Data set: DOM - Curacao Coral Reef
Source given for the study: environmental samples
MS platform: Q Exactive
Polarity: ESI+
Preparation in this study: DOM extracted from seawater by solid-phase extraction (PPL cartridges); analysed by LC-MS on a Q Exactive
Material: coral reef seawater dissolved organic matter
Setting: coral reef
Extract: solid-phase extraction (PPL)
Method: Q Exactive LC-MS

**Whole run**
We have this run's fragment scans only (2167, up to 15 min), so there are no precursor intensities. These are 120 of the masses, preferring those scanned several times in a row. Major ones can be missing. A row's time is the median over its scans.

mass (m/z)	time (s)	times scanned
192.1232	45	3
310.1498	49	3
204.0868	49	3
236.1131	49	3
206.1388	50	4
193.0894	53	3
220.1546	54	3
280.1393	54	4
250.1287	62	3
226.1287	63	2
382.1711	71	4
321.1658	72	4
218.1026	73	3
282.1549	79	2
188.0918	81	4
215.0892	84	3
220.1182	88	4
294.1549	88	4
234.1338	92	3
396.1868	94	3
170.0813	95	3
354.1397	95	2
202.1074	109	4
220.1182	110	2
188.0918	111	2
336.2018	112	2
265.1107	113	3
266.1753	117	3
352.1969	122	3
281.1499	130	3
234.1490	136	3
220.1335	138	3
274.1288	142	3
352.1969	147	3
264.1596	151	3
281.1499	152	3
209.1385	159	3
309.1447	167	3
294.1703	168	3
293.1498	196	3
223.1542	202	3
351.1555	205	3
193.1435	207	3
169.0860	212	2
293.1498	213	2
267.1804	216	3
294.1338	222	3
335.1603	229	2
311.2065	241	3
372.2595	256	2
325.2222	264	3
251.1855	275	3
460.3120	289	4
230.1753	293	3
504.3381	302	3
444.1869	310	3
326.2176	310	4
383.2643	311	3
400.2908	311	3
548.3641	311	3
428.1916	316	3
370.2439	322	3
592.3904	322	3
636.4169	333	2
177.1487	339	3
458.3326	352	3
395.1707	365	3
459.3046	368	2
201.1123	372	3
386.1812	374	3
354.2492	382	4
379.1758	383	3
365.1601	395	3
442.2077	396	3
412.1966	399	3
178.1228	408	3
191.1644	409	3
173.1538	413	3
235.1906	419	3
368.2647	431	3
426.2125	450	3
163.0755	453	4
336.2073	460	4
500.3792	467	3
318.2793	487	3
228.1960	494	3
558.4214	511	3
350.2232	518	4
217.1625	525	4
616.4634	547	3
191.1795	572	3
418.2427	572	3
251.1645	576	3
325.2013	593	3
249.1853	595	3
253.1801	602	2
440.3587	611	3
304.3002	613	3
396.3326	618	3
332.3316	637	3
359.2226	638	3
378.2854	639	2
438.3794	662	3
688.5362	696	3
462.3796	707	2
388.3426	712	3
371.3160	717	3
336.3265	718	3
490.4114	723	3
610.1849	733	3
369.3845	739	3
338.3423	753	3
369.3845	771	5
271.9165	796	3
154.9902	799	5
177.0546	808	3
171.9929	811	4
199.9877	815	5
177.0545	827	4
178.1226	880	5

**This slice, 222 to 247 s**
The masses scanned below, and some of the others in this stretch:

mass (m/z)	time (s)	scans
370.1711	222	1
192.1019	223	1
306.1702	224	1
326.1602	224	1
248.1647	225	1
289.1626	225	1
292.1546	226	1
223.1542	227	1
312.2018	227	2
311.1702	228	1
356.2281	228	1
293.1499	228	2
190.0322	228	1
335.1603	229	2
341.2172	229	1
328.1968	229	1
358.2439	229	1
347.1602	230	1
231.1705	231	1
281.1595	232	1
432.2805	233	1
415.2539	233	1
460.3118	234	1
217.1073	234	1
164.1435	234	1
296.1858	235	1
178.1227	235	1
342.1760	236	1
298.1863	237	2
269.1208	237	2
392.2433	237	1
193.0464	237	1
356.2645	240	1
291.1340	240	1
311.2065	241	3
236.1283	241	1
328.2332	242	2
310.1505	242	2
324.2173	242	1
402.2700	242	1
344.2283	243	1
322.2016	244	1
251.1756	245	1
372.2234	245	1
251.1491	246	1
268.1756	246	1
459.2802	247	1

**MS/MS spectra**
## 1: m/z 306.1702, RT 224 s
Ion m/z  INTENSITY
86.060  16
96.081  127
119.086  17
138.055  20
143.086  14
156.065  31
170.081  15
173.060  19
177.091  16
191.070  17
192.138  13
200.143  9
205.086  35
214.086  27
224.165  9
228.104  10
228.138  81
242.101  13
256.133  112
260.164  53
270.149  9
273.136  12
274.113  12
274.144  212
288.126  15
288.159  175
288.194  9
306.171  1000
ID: Ion formula C17H24NO4+; adduct and structure open.
Fragment ions: m/z 86.060 C4H8NO+; m/z 96.081 C6H10N+; m/z 119.086 C9H11+ (loss of C8H13NO4); m/z 138.055 C7H8NO2+ (loss of C10H16O2); m/z 143.086 C11H11+ (loss of C6H13NO4); m/z 156.065 C7H10NO3+ (loss of C10H14O); m/z 170.081 C8H12NO3+ (loss of C9H12O); m/z 173.060 C11H9O2+ (loss of C6H15NO2); m/z 177.091 C11H13O2+ (loss of C6H11NO2); m/z 191.070 C11H11O3+ (loss of C6H13NO); m/z 192.138 C12H18NO+ (loss of C5H6O3); m/z 200.143 C14H18N+ (loss of C3H6O4); m/z 205.086 C12H13O3+ (loss of C5H11NO); m/z 224.165 C13H22NO2+ (loss of C4H2O2); m/z 228.138 C15H18NO+ (loss of C2H6O3); m/z 256.133 C16H18NO2+; m/z 260.164 C16H22NO2+ (loss of CH2O2); m/z 270.149 C17H20NO2+ (loss of 2 H2O); m/z 274.144 C16H20NO3+ (loss of CH4O); m/z 288.159 C17H22NO3+ (loss of H2O); m/z 306.171 precursor

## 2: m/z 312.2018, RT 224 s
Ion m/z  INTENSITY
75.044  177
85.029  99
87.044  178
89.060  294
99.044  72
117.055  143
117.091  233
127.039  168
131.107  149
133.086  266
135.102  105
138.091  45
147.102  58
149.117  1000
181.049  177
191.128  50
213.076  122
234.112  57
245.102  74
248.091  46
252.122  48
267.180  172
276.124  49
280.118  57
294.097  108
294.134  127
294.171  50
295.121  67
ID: Ion C13H30NO7+, likely [M+NH4]+ of C13H26O7; structure open.
Fragment ions: m/z 75.044 C3H7O2+; m/z 85.029 C4H5O2+; m/z 87.044 C4H7O2+; m/z 89.060 C4H9O2+; m/z 99.044 C5H7O2+; m/z 117.055 C5H9O3+; m/z 117.091 C6H13O2+ (loss of C7H17NO5); m/z 127.039 C6H7O3+; m/z 131.107 C7H15O2+ (loss of C6H15NO5); m/z 133.086 C6H13O3+ (loss of C7H17NO4); m/z 135.102 C6H15O3+ (loss of C7H15NO4); m/z 147.102 C7H15O3+ (loss of C6H15NO4); m/z 149.117 C7H17O3+ (loss of C6H13NO4); m/z 191.128 C9H19O4+ (loss of C4H11NO3); m/z 267.180 C12H27O6+ (loss of CH3NO)

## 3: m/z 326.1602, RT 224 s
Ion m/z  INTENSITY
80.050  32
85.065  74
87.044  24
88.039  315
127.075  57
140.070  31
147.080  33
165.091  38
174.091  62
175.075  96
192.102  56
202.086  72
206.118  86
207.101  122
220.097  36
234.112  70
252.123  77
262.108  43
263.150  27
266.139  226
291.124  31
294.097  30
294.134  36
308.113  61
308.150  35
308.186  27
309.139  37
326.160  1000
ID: Ion C16H24NO6+, likely [M+H]+ of C16H23NO6; structure open. Likely class: Carboxylic acids and derivatives.
Fragment ions: m/z 80.050 C5H6N+; m/z 85.065 C5H9O+; m/z 87.044 C4H7O2+; m/z 88.039 C3H6NO2+; m/z 127.075 C7H11O2+ (loss of C9H13NO4); m/z 140.070 C7H10NO2+ (loss of C9H14O4); m/z 147.080 C10H11O+ (loss of C6H13NO5); m/z 165.091 C10H13O2+ (loss of C6H11NO4); m/z 174.091 C11H12NO+ (loss of C5H12O5); m/z 175.075 C11H11O2+ (loss of C5H13NO4); m/z 192.102 C11H14NO2+ (loss of C5H10O4); m/z 206.118 C12H16NO2+ (loss of C4H8O4); m/z 207.101 C12H15O3+ (loss of C4H9NO3); m/z 220.097 C12H14NO3+ (loss of C4H10O3); m/z 234.112 C13H16NO3+ (loss of C3H8O3); m/z 252.123 C13H18NO4+ (loss of C3H6O2); m/z 266.139 C14H20NO4+ (loss of C2H4O2); m/z 294.134 C15H20NO5+ (loss of CH4O); m/z 308.150 C16H22NO5+ (loss of H2O); m/z 326.160 precursor

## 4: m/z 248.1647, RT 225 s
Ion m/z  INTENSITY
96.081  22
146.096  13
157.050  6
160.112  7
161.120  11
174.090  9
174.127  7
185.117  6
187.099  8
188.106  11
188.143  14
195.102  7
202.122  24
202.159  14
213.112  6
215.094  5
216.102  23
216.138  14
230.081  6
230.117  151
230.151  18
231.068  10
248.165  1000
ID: Ion C15H22NO2+, likely [M+H]+ of C15H21NO2; structure open.

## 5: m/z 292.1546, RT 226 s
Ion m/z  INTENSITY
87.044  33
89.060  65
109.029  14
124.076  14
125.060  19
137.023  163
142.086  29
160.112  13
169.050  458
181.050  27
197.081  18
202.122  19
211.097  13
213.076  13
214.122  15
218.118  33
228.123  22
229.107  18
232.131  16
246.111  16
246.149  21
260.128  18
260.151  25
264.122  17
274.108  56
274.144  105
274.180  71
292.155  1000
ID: Ion formula C16H22NO4+; adduct and structure open.
Fragment ions: m/z 87.044 C4H7O2+; m/z 125.060 C7H9O2+ (loss of C9H13NO2); m/z 137.023 C7H5O3+ (loss of C9H17NO); m/z 142.086 C7H12NO2+ (loss of C9H10O2); m/z 169.050 C8H9O4+ (loss of C8H13N); m/z 181.050 C9H9O4+ (loss of C7H13N); m/z 202.122 C13H16NO+ (loss of C3H6O3); m/z 218.118 C13H16NO2+ (loss of C3H6O2); m/z 228.123 C11H18NO4+ (loss of C5H4); m/z 246.149 C15H20NO2+ (loss of CH2O2); m/z 274.144 C16H20NO3+ (loss of H2O); m/z 292.155 precursor

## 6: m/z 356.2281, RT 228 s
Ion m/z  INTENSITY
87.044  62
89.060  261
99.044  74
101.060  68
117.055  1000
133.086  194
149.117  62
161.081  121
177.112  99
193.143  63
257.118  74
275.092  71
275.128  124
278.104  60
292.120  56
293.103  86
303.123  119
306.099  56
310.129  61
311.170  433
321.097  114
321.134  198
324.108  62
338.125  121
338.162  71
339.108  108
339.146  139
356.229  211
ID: Ion C15H34NO8+, likely [M+NH4]+ of C15H30O8; structure open.
Fragment ions: m/z 87.044 C4H7O2+; m/z 89.060 C4H9O2+; m/z 99.044 C5H7O2+; m/z 101.060 C5H9O2+; m/z 117.055 C5H9O3+; m/z 133.086 C6H13O3+; m/z 149.117 C7H17O3+; m/z 161.081 C7H13O4+; m/z 177.112 C8H17O4+ (loss of C7H17NO4); m/z 193.143 C9H21O4+ (loss of C6H13NO4); m/z 311.170 C13H27O8+ (loss of C2H7N); m/z 356.229 precursor

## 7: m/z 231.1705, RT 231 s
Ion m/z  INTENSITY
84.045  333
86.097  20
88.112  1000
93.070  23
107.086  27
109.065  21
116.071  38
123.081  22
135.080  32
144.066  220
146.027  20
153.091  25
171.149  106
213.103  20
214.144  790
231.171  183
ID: Ion C11H23N2O3+, likely [M+H]+ of C11H22N2O3; structure open. Likely class: Carboxylic acids and derivatives.
Fragment ions: m/z 84.045 C4H6NO+ (loss of C7H17NO2); m/z 88.112 C5H14N+ (loss of C6H9NO3); m/z 144.066 C6H10NO3+ (loss of C5H13N); m/z 171.149 C9H19N2O+ (loss of C2H4O2); m/z 214.144 C11H20NO3+ (loss of NH3); m/z 231.171 precursor

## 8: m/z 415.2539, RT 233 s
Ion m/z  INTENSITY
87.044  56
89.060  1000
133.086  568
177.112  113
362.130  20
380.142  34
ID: C18H38O10, seen as [M+H]+; assigned to Nonaethylene glycol, OCCOCCOCCOCCOCCOCCOCCOCCOCCO. Likely class: Organooxygen compounds.
Structure candidates for C18H38O10 [M+H]+, most likely first: 0.90 Nonaethylene glycol, OCCOCCOCCOCCOCCOCCOCCOCCOCCO; 0.10 not listed
Fragment ions: m/z 87.044 C4H7O2+; m/z 89.060 C4H9O2+ (*CCOCCO); m/z 133.086 C6H13O3+ (*CCOCCOCCO); m/z 177.112 C8H17O4+ (*CCOCCOCCOCCO)

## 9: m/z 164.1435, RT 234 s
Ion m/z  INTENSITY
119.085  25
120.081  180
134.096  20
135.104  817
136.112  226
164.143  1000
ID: Ion C11H18N+, likely [M+H]+ of C11H17N; structure open. Likely class: Benzene and substituted derivatives.
Structure candidates for C11H17N [M+H]+, most likely first: 0.48 N,N-diethyl-3-methylaniline, CCN(CC)c1cccc(C)c1; 0.04 N,N-diethyl-4-methylaniline, CCN(CC)c1ccc(C)cc1; 0.48 not listed
Fragment ions: m/z 120.081 C8H10N+ (loss of C3H8); m/z 135.104 C9H13N+•; m/z 136.112 C9H14N+ (loss of C2H4); m/z 164.143 precursor

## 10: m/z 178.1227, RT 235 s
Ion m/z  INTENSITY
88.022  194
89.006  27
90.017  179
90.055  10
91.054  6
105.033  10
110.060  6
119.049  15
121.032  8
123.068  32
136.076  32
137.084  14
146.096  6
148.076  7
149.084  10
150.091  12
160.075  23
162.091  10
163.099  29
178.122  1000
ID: Ion formula C11H16NO+; adduct and structure open.

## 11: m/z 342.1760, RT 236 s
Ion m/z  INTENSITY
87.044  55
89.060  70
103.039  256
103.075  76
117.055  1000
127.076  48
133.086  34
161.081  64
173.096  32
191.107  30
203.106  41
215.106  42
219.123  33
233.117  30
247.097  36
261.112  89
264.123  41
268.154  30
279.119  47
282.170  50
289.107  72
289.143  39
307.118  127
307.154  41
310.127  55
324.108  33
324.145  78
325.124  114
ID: Tentatively COC(=O)COCCOCCOCCOCCOCC(=O)O or a related isomer (C13H24O9, [M+NH4]+). Likely class: Carboxylic acids and derivatives.
Structure candidates for C13H24O9 [M+NH4]+, most likely first: 0.24 COC(=O)COCCOCCOCCOCCOCC(=O)O; 0.76 not listed
Fragment ions: m/z 87.044 C4H7O2+; m/z 89.060 C4H9O2+; m/z 103.039 C4H7O3+; m/z 103.075 C5H11O2+; m/z 117.055 C5H9O3+; m/z 127.076 C7H11O2+; m/z 161.081 C7H13O4+ (loss of C6H15NO5)

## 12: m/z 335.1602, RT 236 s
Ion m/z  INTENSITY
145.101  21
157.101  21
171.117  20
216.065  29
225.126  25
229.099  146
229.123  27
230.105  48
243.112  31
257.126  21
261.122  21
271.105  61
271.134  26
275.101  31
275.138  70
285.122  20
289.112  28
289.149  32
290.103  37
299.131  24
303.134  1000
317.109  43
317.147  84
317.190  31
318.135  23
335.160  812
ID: Ion formula C17H23N2O5+; adduct and structure open.
Fragment ions: m/z 303.134 C16H19N2O4+ (loss of CH4O); m/z 335.160 precursor

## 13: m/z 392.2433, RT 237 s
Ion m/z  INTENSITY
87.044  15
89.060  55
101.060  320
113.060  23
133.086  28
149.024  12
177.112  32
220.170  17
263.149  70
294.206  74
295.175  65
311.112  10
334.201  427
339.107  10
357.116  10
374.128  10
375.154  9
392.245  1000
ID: Ion formula probably C22H34NO5+.
Fragment ions: m/z 101.060 C5H9O2+; m/z 113.060 C6H9O2+; m/z 294.206 C17H28NO3+ (loss of C5H6O2); m/z 334.201 C19H28NO4+ (loss of C3H6O); m/z 392.245 precursor

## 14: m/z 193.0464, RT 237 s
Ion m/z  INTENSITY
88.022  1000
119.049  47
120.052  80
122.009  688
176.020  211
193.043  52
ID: Ion formula C6H13N2OS2+; adduct and structure open. Likely class: Carboxylic acids and derivatives.
Fragment ions: m/z 88.022 C3H6NS+ (loss of C3H7NOS); m/z 122.009 C3H8NS2+ (loss of C3H5NO); m/z 176.020 C6H10NOS2+ (loss of NH3)

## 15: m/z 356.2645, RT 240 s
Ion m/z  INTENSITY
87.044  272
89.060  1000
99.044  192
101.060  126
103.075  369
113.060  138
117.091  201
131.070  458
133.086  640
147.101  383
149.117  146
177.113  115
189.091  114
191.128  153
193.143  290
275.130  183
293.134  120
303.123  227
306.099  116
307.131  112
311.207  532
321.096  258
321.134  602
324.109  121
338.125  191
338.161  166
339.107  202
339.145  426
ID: Ion C16H38NO7+, likely [M+NH4]+ of C16H34O7; structure open. Likely class: Organooxygen compounds.
Fragment ions: m/z 87.044 C4H7O2+; m/z 89.060 C4H9O2+; m/z 99.044 C5H7O2+; m/z 101.060 C5H9O2+; m/z 103.075 C5H11O2+; m/z 113.060 C6H9O2+; m/z 117.091 C6H13O2+; m/z 131.070 C6H11O3+; m/z 133.086 C6H13O3+; m/z 147.101 C7H15O3+; m/z 149.117 C7H17O3+; m/z 177.113 C8H17O4+; m/z 191.128 C9H19O4+; m/z 193.143 C9H21O4+ (loss of C7H17NO3); m/z 311.207 C14H31O7+ (loss of C2H7N)

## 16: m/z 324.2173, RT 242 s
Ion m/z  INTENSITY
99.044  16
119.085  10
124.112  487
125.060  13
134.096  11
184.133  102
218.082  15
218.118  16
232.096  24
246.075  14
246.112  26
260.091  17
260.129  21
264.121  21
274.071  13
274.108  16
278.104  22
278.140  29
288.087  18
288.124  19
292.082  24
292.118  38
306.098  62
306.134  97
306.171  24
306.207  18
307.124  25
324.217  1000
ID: Ion C18H30NO4+, likely [M+H]+ of C18H29NO4; structure open.
Fragment ions: m/z 124.112 C8H14N+; m/z 184.133 C10H18NO2+ (loss of C8H12O2); m/z 324.217 precursor

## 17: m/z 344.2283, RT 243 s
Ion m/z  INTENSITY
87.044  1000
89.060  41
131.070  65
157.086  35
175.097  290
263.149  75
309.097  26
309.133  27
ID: [M+NH4]+ of C14H30O8; best candidate, uncertain: heptaethylene glycol, OCCOCCOCCOCCOCCOCCOCCO.
Structure candidates for C14H30O8 [M+NH4]+, most likely first: 0.52 heptaethylene glycol, OCCOCCOCCOCCOCCOCCOCCO; 0.48 not listed
Fragment ions: m/z 87.044 C4H7O2+; m/z 89.060 C4H9O2+; m/z 131.070 C6H11O3+; m/z 175.097 C8H15O4+; m/z 263.149 C12H23O6+

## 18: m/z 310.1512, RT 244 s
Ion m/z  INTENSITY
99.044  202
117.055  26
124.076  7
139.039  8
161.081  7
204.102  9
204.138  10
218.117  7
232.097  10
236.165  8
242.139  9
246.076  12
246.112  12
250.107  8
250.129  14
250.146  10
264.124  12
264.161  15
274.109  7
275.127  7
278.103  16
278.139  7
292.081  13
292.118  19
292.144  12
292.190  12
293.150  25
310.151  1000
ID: Low-mass fragments fit 117.055 C5H9O3+, 99.044 C5H7O2+. No formula scored well. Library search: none.

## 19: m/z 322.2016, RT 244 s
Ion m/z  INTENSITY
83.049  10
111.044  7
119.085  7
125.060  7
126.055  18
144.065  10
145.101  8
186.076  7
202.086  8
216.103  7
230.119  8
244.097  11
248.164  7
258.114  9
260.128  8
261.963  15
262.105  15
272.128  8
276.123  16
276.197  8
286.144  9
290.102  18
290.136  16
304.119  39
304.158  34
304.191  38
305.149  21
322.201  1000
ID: Ion formula probably C18H28NO4+.

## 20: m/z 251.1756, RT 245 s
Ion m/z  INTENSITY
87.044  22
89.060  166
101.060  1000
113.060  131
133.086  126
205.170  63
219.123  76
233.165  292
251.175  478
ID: Ion C14H23N2O2+, likely [M+H]+ of C14H22N2O2; structure open.
Structure candidates for C14H22N2O2 [M+H]+, most likely first: 0.28 CC(C)(Cc1ncc(C2CCCCC2)[nH]1)C(=O)O; 0.72 not listed
Fragment ions: m/z 101.060 C5H9O2+ (loss of C9H14N2); m/z 113.060 C6H9O2+ (loss of C8H14N2); m/z 205.170 C13H21N2+ (loss of CH2O2); m/z 233.165 C14H21N2O+ (loss of H2O); m/z 251.175 precursor

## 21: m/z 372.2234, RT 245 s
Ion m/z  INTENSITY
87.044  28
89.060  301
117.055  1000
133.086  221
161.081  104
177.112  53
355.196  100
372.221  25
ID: [M+NH4]+ of C15H30O9, probably COC(=O)COCCOCCOCCOCCOCCOCCO. Likely class: Carboxylic acids and derivatives.
Structure candidates for C15H30O9 [M+NH4]+, most likely first: 0.73 COC(=O)COCCOCCOCCOCCOCCOCCO; 0.05 O=C(O)CCOCCOCCOCCOCCOCCOCCO; 0.22 not listed
Fragment ions: m/z 89.060 C4H9O2+ (*CCOCCO); m/z 117.055 C5H9O3+; m/z 133.086 C6H13O3+ (*CCOCCOCCO); m/z 161.081 C7H13O4+; m/z 177.112 C8H17O4+ (*CCOCCOCCOCCO); m/z 355.196 C15H31O9+ (loss of NH3); m/z 372.221 precursor

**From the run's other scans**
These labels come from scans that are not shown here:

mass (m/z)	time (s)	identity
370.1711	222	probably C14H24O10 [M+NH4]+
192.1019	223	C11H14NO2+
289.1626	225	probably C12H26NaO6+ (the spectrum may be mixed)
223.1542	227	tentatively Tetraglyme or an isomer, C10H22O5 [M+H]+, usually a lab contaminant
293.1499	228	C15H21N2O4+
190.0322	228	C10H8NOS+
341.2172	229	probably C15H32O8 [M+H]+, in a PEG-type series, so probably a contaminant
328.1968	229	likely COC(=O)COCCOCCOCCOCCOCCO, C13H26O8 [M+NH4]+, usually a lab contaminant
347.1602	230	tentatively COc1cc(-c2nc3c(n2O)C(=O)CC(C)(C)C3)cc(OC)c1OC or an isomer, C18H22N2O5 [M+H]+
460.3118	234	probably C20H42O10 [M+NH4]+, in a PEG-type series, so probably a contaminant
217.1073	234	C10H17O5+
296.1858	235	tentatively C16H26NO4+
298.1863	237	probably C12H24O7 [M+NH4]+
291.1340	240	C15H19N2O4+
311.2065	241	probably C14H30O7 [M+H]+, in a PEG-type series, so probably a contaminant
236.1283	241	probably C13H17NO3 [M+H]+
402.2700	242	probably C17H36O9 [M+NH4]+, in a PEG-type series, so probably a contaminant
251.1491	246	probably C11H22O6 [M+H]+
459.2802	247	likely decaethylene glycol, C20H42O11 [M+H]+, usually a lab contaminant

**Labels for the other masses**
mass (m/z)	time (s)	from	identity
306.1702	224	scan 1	C17H24NO4+
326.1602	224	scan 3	probably C16H23NO6 [M+H]+
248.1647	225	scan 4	probably C15H21NO2 [M+H]+
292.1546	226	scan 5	C16H22NO4+
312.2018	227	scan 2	probably C13H26O7 [M+NH4]+, in a PEG-type series, so probably a contaminant
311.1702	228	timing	probably [M+H]+ of the molecule that gives 328.1968 (likely COC(=O)COCCOCCOCCOCCOCCO), usually a lab contaminant
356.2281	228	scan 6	probably C15H30O8 [M+NH4]+, in a PEG-type series, so probably a contaminant
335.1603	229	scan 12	C17H23N2O5+
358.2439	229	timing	probably [M+NH4]+ of the molecule that gives 341.2172 (C15H32O8), in a PEG-type series, so probably a contaminant
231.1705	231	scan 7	probably C11H22N2O3 [M+H]+
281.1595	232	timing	probably [M+H]+ of the molecule that gives 298.1863 (C12H24O7)
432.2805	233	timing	probably [M+NH4]+ of the molecule that gives 415.2539 (Nonaethylene glycol), usually a lab contaminant
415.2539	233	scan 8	Nonaethylene glycol, C18H38O10 [M+H]+, usually a lab contaminant
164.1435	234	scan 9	probably C11H17N [M+H]+
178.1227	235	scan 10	probably C11H16NO+
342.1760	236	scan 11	tentatively COC(=O)COCCOCCOCCOCCOCC(=O)O or an isomer, C13H24O9 [M+NH4]+, usually a lab contaminant
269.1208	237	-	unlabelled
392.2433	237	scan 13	tentatively C22H34NO5+
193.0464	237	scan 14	C6H13N2OS2+
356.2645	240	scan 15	probably C16H34O7 [M+NH4]+
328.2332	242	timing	probably [M+NH4]+ of the molecule that gives 311.2065 (C14H30O7), in a PEG-type series, so probably a contaminant
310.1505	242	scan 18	unlabelled
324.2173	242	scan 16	probably C18H29NO4 [M+H]+
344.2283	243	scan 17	tentatively heptaethylene glycol, C14H30O8 [M+NH4]+, usually a lab contaminant
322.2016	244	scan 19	tentatively C18H28NO4+
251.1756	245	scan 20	probably C14H22N2O2 [M+H]+
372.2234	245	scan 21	likely COC(=O)COCCOCCOCCOCCOCCOCCO, C15H30O9 [M+NH4]+, usually a lab contaminant
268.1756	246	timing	probably [M+NH4]+ of the molecule that gives 251.1491 (C11H22O6)

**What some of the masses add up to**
- At 229 s, 2 masses probably come from one molecule, C15H32O8, in a PEG-type series, so probably a contaminant: 341.2172 [M+H]+ and 358.2439 [M+NH4]+.
- At 229 s, 2 masses probably come from one molecule, likely COC(=O)COCCOCCOCCOCCOCCO (C13H26O8), usually a lab contaminant: 328.1968 [M+NH4]+ and 311.1702 [M+H]+.
- At 233 s, 2 masses probably come from one molecule, Nonaethylene glycol (C18H38O10), usually a lab contaminant: 415.2539 [M+H]+ and 432.2805 [M+NH4]+.
- At 237 s, 2 masses probably come from one molecule, C12H24O7: 298.1863 [M+NH4]+ and 281.1595 [M+H]+.
- At 241 s, 2 masses probably come from one molecule, C14H30O7, in a PEG-type series, so probably a contaminant: 311.2065 [M+H]+ and 328.2332 [M+NH4]+.
- At 246 s, 2 masses probably come from one molecule, C11H22O6: 251.1491 [M+H]+ and 268.1756 [M+NH4]+.